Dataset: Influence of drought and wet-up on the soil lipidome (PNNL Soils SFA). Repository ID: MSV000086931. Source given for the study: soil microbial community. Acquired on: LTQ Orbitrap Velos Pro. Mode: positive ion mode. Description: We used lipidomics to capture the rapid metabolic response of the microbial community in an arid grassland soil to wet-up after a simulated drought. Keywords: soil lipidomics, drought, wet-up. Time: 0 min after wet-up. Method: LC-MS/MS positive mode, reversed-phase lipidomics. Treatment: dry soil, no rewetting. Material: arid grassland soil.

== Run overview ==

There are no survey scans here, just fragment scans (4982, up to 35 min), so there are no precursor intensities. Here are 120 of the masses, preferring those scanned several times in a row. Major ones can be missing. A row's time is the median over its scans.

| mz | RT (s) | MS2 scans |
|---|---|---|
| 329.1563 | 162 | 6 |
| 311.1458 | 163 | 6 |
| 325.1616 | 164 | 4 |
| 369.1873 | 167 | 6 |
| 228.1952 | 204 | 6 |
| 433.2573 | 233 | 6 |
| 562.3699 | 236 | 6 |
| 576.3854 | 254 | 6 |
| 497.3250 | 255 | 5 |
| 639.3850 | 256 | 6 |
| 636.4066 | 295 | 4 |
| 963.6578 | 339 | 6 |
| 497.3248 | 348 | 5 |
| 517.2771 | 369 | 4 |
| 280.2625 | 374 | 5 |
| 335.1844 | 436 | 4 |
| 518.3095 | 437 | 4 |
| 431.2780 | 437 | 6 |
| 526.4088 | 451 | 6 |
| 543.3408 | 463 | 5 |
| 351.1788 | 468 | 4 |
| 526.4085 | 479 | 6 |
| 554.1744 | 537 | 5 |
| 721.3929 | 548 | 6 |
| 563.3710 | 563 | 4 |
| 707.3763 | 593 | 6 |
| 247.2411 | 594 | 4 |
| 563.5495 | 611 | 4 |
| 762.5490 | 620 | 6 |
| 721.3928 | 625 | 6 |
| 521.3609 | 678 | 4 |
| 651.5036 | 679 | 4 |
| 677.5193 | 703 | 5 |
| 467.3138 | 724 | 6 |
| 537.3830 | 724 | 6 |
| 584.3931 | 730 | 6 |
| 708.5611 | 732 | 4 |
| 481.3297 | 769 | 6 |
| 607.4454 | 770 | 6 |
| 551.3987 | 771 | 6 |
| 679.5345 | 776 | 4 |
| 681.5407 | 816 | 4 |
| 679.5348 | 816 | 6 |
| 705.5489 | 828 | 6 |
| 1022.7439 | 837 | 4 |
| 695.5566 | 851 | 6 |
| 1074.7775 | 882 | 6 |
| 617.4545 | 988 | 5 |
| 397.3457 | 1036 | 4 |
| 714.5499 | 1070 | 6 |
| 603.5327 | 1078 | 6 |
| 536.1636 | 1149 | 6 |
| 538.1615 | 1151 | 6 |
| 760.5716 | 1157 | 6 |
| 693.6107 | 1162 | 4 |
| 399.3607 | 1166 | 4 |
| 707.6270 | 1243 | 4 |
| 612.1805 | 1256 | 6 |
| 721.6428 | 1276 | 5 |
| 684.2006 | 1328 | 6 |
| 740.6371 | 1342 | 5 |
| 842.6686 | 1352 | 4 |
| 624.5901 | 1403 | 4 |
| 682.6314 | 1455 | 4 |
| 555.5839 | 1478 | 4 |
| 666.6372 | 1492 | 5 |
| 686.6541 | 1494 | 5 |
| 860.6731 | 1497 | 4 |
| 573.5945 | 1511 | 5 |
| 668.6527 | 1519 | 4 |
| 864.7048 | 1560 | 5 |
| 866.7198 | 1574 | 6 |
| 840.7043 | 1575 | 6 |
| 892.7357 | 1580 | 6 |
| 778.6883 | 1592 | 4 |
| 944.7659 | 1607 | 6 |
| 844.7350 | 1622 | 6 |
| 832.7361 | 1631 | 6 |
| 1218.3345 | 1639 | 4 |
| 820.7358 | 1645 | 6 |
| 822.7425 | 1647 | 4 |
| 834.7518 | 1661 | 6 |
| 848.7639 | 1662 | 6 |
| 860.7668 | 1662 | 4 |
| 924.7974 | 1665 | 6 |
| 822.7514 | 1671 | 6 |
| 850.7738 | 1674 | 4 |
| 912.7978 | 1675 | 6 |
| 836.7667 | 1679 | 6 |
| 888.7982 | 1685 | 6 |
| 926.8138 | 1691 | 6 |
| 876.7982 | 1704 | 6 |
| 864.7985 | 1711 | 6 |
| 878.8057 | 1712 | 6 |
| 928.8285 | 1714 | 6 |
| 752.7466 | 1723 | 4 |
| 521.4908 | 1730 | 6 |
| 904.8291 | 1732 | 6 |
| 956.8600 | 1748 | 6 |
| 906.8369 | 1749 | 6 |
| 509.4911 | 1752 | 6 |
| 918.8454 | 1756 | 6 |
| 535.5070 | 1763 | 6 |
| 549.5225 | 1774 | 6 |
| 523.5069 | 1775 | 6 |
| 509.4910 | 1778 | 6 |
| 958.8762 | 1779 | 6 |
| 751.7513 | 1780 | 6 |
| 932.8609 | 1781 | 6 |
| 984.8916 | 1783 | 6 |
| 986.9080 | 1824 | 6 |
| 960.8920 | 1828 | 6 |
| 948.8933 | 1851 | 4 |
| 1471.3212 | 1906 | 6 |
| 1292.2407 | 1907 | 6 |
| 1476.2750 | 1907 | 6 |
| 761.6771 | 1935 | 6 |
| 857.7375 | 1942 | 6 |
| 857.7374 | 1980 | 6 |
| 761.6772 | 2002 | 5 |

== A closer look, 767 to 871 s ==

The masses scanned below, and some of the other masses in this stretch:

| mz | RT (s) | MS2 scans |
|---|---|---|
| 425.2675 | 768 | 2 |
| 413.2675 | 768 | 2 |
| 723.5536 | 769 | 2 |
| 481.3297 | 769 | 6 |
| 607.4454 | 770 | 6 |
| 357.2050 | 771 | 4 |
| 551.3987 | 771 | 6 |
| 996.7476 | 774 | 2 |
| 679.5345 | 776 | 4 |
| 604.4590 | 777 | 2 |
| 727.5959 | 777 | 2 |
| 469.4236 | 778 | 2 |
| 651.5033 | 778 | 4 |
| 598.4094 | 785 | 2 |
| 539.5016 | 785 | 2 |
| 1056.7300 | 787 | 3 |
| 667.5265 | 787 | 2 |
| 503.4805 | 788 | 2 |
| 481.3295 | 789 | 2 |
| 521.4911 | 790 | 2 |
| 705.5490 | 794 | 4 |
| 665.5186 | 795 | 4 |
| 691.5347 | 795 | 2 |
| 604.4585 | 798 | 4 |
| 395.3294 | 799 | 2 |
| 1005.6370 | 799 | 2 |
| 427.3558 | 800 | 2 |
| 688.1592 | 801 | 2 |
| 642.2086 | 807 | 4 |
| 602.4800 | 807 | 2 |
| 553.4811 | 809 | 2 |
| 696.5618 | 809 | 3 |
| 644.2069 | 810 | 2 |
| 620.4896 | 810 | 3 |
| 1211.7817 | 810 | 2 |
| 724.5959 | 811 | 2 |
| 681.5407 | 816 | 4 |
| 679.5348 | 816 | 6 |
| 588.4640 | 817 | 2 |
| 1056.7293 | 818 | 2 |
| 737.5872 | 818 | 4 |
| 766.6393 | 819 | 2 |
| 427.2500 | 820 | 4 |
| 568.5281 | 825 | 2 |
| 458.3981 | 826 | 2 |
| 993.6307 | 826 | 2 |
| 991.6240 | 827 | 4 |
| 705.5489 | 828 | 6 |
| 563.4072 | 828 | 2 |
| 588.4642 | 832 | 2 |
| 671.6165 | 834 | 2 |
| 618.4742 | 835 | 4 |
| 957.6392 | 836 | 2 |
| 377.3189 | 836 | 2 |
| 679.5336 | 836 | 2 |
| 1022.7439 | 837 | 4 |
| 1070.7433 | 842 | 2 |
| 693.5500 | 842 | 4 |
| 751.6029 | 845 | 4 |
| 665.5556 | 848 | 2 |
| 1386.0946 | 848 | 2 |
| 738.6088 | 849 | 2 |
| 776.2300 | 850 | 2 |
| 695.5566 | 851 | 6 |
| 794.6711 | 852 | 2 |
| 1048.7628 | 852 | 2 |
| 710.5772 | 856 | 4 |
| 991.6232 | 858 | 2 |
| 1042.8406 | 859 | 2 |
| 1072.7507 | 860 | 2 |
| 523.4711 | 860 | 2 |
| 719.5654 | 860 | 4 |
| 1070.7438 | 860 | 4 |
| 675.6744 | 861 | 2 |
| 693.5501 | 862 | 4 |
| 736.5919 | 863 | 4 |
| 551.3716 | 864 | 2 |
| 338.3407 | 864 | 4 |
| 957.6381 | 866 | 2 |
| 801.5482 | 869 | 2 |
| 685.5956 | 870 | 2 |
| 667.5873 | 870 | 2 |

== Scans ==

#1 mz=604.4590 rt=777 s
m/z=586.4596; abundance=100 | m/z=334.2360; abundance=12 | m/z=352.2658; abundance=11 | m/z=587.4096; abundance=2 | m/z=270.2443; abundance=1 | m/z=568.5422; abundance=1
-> Composition C33H66NO6S+; not identified further. This scan alone may not settle the call. Some main peaks are unassigned, so the spectrum may be mixed.

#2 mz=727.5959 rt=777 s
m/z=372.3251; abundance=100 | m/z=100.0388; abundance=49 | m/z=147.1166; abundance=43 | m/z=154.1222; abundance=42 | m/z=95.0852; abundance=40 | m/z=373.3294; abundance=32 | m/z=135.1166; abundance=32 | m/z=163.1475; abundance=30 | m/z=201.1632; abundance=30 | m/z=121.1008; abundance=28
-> Low-mass fragments fit 163.1475 C12H19+, 154.1222 C9H16NO+, 147.1166 C11H15+, 135.1166 C10H15+, 121.1008 C9H13+, 100.0388 C4H6NO2+, 95.0852 C7H11+. Candidate ion formulas, none certain: C45H79N2O5+, score 0.24. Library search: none.

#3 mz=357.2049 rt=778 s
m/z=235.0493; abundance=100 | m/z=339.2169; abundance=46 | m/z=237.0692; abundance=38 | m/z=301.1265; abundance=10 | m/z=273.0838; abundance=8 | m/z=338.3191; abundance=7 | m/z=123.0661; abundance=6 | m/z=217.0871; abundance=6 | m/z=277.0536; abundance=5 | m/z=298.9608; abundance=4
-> Composition C22H29O4+; not identified further. This scan alone may not settle the call. Some main peaks are unassigned, so the spectrum may be mixed.

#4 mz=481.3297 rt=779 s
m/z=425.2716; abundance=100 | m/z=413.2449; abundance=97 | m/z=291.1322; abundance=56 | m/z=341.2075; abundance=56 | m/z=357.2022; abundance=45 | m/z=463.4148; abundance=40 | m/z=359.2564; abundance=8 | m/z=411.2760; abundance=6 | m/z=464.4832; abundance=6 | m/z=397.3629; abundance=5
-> Ion formula probably C31H45O4+. This scan alone may not settle the call. Some main peaks are unassigned, so the spectrum may be mixed.

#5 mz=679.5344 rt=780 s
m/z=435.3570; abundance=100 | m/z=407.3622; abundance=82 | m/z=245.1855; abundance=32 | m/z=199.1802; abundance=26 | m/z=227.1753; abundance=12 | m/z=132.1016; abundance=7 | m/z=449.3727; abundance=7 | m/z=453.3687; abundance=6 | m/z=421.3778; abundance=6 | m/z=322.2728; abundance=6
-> Ion formula probably C38H71N4O6+.
Annotated peaks:
  453.3687 C26H49N2O4+
  449.3727 C27H49N2O3+
  435.3570 C26H47N2O3+
  421.3778 C26H49N2O2+
  407.3622 C25H47N2O2+
  322.2728 C20H36NO2+
  245.1855 C12H25N2O3+
  227.1753 C12H23N2O2+
  199.1802 C11H23N2O+
  132.1016 C6H14NO2+

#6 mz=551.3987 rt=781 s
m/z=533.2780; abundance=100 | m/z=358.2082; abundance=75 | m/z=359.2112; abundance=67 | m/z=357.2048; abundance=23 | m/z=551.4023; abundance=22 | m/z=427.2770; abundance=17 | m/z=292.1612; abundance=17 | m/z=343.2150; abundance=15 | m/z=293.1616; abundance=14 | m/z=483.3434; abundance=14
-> Ion formula probably C36H53O4+. What was isolated is the M+2 isotope of that ion.

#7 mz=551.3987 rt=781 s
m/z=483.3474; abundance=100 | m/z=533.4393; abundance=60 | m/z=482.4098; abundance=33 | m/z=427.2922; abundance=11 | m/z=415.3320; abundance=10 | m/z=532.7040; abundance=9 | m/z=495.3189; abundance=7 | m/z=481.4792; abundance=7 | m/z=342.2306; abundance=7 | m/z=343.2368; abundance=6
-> Ion formula probably C36H53O4+. What was isolated is the M+2 isotope of that ion.

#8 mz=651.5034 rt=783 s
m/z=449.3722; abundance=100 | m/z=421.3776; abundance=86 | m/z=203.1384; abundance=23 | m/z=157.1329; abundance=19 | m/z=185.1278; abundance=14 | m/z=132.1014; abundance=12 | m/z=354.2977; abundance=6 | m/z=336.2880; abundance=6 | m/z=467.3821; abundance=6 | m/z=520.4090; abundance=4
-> Low-mass fragments fit 157.1329 C8H17N2O+, 132.1014 C6H14NO2+. Candidate ion formulas, none certain: C36H67N4O6+, score 0.11. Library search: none.

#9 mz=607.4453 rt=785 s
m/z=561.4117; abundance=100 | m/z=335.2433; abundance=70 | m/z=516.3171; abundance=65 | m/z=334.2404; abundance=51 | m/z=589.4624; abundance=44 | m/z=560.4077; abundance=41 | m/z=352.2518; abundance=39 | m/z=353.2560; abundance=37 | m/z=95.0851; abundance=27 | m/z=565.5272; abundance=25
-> Low-mass fragments fit 95.0851 C7H11+. Formula: undetermined. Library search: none.

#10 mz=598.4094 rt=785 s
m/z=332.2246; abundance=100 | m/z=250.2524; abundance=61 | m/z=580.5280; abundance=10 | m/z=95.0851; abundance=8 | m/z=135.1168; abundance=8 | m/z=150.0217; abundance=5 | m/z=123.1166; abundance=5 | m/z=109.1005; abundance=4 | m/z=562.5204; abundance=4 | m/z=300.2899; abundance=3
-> Low-mass fragments fit 135.1168 C10H15+, 95.0851 C7H11+. Formula: undetermined. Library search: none.

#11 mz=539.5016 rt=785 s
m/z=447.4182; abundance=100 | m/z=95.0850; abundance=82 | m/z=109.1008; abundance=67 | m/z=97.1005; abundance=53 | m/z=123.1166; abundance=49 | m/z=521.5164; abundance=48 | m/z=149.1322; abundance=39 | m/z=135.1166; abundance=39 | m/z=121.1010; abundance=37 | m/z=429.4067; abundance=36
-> Ion formula probably C34H67O4+.
Annotated peaks:
  149.1322 C11H17+
  135.1166 C10H15+
  123.1166 C9H15+
  121.1010 C9H13+
  109.1008 C8H13+
  97.1005 C7H13+
  95.0850 C7H11+

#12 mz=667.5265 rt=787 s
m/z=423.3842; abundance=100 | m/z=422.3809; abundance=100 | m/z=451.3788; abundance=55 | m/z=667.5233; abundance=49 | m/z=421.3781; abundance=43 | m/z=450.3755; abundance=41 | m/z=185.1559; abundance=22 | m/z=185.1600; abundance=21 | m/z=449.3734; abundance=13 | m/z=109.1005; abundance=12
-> Low-mass fragments fit 109.1005 C8H13+. Formula: undetermined. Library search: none.

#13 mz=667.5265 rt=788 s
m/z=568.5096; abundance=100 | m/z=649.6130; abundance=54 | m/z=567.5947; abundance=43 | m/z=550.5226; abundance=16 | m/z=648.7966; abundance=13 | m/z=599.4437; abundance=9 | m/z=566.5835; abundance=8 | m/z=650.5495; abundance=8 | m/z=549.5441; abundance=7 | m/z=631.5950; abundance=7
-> Reads as inorganic or metal-containing ion.

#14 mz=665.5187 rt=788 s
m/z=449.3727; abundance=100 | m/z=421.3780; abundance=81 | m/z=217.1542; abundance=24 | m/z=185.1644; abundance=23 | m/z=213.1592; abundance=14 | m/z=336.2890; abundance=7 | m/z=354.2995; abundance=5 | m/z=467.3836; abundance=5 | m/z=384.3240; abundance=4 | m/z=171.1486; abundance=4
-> Ion formula probably C37H69N4O6+.
Annotated peaks:
  467.3836 C27H51N2O4+
  449.3727 C27H49N2O3+
  421.3780 C26H49N2O2+
  354.2995 C21H40NO3+
  336.2890 C21H38NO2+
  217.1542 C10H21N2O3+
  213.1592 C11H21N2O2+
  185.1644 C10H21N2O+

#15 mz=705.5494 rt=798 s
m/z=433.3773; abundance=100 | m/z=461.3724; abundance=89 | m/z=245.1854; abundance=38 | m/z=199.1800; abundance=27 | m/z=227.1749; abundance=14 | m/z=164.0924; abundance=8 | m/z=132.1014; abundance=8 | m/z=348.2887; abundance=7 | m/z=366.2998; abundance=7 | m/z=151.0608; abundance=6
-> Low-mass fragments fit 164.0924 C7H10N5+, 151.0608 C6H7N4O+, 132.1014 C6H14NO2+. Candidate ion formulas, none certain: C40H73N4O6+, score 0.14. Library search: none.

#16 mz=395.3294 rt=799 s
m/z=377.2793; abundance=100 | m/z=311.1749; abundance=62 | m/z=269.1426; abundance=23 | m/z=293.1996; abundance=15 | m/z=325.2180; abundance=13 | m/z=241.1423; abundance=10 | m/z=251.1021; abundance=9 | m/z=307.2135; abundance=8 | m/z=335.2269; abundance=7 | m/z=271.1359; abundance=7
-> Composition C28H43O+; not identified further. This scan alone may not settle the call. Some main peaks are unassigned, so the spectrum may be mixed.

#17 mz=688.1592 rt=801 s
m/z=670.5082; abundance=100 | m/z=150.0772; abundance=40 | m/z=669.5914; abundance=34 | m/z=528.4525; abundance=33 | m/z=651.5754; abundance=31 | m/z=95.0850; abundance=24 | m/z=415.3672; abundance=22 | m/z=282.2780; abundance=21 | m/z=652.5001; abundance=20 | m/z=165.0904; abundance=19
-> Low-mass fragments fit 150.0772 C6H8N5+, 95.0850 C7H11+. Formula: undetermined. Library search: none.

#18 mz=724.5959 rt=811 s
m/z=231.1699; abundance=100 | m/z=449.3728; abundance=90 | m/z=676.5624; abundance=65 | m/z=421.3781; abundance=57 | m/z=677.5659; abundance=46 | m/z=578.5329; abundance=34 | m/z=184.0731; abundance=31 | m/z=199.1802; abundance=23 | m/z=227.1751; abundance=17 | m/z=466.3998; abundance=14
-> Formula: undetermined. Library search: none.

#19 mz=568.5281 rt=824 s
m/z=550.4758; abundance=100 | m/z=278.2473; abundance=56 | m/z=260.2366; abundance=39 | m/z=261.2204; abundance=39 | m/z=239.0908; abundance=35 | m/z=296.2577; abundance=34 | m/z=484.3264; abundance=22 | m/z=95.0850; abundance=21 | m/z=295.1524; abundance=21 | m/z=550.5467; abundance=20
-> Low-mass fragments fit 95.0850 C7H11+. Formula: undetermined. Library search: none.

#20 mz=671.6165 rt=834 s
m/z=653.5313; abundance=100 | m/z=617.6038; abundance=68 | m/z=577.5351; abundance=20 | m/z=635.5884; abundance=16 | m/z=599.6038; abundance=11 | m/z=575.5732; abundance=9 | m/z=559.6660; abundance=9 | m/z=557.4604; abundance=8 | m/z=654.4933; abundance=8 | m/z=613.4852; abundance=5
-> Reads as inorganic or metal-containing ion.

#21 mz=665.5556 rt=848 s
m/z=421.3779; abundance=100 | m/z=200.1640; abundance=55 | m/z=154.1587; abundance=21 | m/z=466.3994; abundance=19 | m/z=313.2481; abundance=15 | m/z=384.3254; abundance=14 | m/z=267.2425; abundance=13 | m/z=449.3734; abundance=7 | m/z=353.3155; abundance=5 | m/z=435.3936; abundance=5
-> Low-mass fragments fit 154.1587 C10H20N+. Candidate ion formulas, none certain: C38H73N4O5+, score 0.29. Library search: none.

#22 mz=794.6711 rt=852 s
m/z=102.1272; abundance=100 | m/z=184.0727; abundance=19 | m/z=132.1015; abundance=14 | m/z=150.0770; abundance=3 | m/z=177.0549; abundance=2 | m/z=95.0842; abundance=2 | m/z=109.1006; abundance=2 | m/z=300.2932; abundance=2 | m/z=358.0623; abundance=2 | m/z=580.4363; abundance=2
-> Low-mass fragments fit 132.1015 C6H14NO2+, 102.1272 C6H16N+. Formula: undetermined. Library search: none.

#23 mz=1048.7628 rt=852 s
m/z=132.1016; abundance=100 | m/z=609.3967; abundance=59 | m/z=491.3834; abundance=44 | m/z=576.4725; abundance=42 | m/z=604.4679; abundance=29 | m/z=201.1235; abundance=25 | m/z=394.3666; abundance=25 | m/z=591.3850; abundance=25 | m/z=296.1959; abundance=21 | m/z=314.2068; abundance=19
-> Low-mass fragments fit 132.1016 C6H14NO2+. Formula: undetermined. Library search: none.

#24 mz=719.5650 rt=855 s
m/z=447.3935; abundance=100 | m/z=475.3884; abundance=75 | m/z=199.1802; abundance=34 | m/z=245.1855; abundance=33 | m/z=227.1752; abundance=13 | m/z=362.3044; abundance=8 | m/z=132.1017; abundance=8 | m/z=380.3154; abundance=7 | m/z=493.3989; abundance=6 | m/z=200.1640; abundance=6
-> Low-mass fragments fit 132.1017 C6H14NO2+. Candidate ion formulas, none certain: C39H80N2O7P+, score 0.13. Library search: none.

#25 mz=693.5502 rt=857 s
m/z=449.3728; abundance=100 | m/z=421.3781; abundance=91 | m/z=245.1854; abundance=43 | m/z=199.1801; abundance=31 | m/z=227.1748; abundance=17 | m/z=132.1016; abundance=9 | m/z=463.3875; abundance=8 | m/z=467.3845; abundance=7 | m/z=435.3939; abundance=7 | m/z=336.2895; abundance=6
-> Low-mass fragments fit 132.1016 C6H14NO2+. Candidate ion formulas, none certain: C39H73N4O6+, score 0.10. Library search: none.

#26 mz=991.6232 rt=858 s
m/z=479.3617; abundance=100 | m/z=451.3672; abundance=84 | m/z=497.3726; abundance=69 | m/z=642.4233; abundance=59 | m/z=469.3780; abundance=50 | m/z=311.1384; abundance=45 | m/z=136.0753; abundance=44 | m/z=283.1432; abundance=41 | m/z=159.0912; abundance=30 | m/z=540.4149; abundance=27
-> Low-mass fragments fit 159.0912 C10H11N2+, 136.0753 C8H10NO+. Commonly read as 159.0912 (tryptophan immonium), 136.0753 (tyrosine immonium), though other structures fit. Formula: undetermined. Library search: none.

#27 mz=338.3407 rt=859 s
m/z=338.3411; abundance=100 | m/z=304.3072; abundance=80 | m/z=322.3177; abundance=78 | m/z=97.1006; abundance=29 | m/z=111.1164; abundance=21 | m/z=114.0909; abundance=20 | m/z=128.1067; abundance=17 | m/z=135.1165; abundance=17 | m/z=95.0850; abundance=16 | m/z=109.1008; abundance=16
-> Composition C22H44NO+; not identified further.
Annotated peaks:
  338.3411 precursor
  135.1165 C10H15+
  128.1067 C7H14NO+
  114.0909 C6H12NO+
  111.1164 C8H15+
  109.1008 C8H13+
  97.1006 C7H13+
  95.0850 C7H11+

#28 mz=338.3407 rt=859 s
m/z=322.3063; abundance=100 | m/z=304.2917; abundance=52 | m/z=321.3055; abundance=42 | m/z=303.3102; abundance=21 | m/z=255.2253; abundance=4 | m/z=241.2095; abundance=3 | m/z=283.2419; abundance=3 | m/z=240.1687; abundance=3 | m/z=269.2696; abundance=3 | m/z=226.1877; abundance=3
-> Ion formula probably C22H44NO+. This scan alone may not settle the call. Some main peaks are unassigned, so the spectrum may be mixed.

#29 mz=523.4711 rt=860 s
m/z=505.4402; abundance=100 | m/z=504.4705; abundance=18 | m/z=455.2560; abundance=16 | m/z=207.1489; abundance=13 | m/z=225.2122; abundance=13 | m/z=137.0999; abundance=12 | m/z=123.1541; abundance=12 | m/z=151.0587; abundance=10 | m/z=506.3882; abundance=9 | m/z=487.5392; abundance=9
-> Composition C33H63O4+; not identified further. This scan alone may not settle the call.

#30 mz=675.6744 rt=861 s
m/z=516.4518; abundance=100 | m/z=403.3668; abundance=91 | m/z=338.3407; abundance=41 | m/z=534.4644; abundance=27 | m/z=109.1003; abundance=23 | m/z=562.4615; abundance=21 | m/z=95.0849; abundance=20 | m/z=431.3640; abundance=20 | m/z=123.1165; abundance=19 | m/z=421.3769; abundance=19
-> Ion formula probably C44H87N2O2+. This ion alone may not settle the call.

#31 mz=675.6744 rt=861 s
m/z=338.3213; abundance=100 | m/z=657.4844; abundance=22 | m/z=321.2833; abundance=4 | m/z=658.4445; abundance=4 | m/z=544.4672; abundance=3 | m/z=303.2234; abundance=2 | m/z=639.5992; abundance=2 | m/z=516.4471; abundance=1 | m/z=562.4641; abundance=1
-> Ion formula probably C44H87N2O2+. This ion alone may not settle the call. Some main peaks are unassigned, so the spectrum may be mixed.

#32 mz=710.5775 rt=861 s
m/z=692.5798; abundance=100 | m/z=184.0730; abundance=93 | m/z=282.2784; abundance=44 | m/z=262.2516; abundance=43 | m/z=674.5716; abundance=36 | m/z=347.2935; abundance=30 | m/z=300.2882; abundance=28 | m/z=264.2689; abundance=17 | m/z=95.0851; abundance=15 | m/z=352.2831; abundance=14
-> Low-mass fragments fit 95.0851 C7H11+. Formula: undetermined. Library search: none.

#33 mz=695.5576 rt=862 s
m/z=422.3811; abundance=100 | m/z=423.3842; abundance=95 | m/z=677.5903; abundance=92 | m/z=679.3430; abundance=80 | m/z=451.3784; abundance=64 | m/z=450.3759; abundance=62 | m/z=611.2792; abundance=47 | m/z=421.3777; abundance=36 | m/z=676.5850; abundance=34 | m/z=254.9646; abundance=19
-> Reads as inorganic or metal-containing ion. This scan alone may not settle the call.

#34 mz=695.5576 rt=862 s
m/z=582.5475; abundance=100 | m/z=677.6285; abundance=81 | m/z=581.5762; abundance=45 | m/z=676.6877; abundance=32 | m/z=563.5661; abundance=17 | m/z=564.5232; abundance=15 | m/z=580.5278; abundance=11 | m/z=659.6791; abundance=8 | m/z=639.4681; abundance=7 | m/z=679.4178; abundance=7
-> Reads as inorganic or metal-containing ion.

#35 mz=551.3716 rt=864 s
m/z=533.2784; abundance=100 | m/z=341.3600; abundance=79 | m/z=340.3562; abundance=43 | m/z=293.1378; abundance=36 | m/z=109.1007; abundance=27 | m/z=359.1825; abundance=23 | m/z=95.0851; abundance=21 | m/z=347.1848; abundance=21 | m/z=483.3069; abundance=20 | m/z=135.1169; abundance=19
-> Ion formula probably C35H51O5+.

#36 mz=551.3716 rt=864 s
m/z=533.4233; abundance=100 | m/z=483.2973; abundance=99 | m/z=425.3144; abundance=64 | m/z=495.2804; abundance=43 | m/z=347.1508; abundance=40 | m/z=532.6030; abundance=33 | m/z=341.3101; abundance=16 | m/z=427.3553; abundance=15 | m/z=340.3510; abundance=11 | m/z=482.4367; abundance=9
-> Ion formula probably C35H51O5+. This scan alone may not settle the call. Some main peaks are unassigned, so the spectrum may be mixed.

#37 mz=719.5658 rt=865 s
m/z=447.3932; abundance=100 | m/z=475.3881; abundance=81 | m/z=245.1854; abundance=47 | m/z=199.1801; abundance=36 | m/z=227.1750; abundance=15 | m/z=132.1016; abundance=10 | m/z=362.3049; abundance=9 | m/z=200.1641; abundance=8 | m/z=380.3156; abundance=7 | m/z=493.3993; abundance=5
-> Low-mass fragments fit 132.1016 C6H14NO2+. Candidate ion formulas, none certain: C41H75N4O6+, score 0.27. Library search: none.

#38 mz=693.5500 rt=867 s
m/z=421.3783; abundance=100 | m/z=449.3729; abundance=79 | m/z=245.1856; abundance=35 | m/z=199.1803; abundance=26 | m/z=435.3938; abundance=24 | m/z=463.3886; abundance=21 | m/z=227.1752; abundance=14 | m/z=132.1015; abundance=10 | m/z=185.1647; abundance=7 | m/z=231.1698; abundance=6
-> Low-mass fragments fit 132.1015 C6H14NO2+. Candidate ion formulas, none certain: C37H78N2O7P+, score 0.09. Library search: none.

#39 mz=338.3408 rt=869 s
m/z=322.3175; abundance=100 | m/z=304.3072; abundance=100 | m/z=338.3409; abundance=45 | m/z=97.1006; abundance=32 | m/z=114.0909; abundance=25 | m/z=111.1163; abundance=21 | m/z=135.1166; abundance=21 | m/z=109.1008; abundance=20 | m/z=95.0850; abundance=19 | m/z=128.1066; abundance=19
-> Composition C22H44NO+; not identified further.

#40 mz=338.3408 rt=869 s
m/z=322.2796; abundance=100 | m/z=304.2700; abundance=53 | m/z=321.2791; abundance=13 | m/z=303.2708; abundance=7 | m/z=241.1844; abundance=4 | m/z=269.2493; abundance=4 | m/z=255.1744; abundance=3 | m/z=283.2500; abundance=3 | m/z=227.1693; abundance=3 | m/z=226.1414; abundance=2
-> Ion formula probably C22H44NO+. This scan alone may not settle the call. Some main peaks are unassigned, so the spectrum may be mixed.

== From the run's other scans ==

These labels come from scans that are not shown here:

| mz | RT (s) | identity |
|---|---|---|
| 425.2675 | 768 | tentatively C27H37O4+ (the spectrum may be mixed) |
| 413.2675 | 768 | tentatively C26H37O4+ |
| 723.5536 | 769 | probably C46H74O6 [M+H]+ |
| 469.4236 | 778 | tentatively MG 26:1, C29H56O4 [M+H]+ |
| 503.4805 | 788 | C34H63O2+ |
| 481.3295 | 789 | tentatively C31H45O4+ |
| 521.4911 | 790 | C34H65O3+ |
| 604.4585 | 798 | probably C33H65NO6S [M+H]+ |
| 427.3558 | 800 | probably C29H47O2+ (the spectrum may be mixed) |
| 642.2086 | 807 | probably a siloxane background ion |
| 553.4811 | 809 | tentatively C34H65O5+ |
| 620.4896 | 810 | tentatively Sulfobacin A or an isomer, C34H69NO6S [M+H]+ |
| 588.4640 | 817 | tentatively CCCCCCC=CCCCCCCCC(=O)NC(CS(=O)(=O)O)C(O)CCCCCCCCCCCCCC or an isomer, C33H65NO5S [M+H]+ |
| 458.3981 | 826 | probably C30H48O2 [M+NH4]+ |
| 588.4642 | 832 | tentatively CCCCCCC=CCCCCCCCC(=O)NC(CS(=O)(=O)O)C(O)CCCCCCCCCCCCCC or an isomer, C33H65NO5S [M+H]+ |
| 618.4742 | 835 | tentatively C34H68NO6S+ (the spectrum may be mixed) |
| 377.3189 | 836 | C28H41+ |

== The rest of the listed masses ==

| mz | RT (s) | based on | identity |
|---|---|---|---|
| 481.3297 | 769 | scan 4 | tentatively C31H45O4+ (the spectrum may be mixed) |
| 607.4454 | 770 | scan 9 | unassigned |
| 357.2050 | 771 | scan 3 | probably C22H29O4+ (the spectrum may be mixed) |
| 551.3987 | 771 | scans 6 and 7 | perhaps an isotope peak of C36H53O4+ |
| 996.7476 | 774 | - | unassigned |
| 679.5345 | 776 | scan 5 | tentatively C38H71N4O6+ |
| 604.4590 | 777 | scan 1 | probably C33H66NO6S+ (the spectrum may be mixed) |
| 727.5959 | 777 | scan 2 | unassigned |
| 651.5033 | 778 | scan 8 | unassigned |
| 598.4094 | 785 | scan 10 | unassigned |
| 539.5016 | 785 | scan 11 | tentatively C34H67O4+ |
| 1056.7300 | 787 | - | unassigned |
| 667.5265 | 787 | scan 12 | unassigned |
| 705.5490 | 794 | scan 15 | unassigned |
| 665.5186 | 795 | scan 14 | tentatively C37H69N4O6+ |
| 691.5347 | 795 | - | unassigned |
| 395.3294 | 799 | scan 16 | probably C28H43O+ (the spectrum may be mixed) |
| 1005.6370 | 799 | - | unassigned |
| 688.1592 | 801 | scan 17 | unassigned |
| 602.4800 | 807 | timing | probably [M+H-H2O]+ of the molecule that gives 620.4896 (tentatively Sulfobacin A or an isomer) |
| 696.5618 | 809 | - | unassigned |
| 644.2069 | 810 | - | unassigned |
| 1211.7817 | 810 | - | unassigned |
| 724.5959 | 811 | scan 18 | unassigned |
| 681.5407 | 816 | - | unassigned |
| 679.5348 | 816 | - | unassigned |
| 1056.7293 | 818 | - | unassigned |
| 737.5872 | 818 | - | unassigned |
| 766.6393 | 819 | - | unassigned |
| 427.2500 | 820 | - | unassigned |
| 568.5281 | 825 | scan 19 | unassigned |
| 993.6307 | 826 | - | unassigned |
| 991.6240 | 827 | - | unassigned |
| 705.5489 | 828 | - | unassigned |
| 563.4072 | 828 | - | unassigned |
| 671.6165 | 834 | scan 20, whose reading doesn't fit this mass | unassigned |
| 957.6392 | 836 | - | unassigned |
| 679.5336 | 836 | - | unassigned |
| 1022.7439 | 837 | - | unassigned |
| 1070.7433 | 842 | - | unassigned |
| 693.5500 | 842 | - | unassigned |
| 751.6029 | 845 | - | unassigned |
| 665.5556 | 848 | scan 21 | unassigned |
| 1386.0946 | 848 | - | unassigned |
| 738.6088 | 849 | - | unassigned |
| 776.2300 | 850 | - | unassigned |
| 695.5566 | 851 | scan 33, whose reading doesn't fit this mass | unassigned |
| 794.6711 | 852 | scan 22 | unassigned |
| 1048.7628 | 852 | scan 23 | unassigned |
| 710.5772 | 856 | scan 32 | unassigned |
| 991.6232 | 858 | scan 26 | unassigned |
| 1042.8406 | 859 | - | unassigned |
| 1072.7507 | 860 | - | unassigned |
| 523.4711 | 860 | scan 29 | probably C33H63O4+ |
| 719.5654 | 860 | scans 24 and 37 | unassigned |
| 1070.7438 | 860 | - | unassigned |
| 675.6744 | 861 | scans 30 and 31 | tentatively C44H87N2O2+ |
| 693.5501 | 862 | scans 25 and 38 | unassigned |
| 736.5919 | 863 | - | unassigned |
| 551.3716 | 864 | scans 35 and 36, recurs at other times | tentatively C35H51O5+ (perhaps background, or a peak's tail) |
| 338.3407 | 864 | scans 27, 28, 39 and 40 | C22H44NO+ |
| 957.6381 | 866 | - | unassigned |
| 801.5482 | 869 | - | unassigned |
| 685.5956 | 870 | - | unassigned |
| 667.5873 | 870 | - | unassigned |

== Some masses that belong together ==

- At 810 s, 2 masses probably come from one molecule, tentatively Sulfobacin A or an isomer (C34H69NO6S): 620.4896 [M+H]+ and 602.4800 [M+H-H2O]+.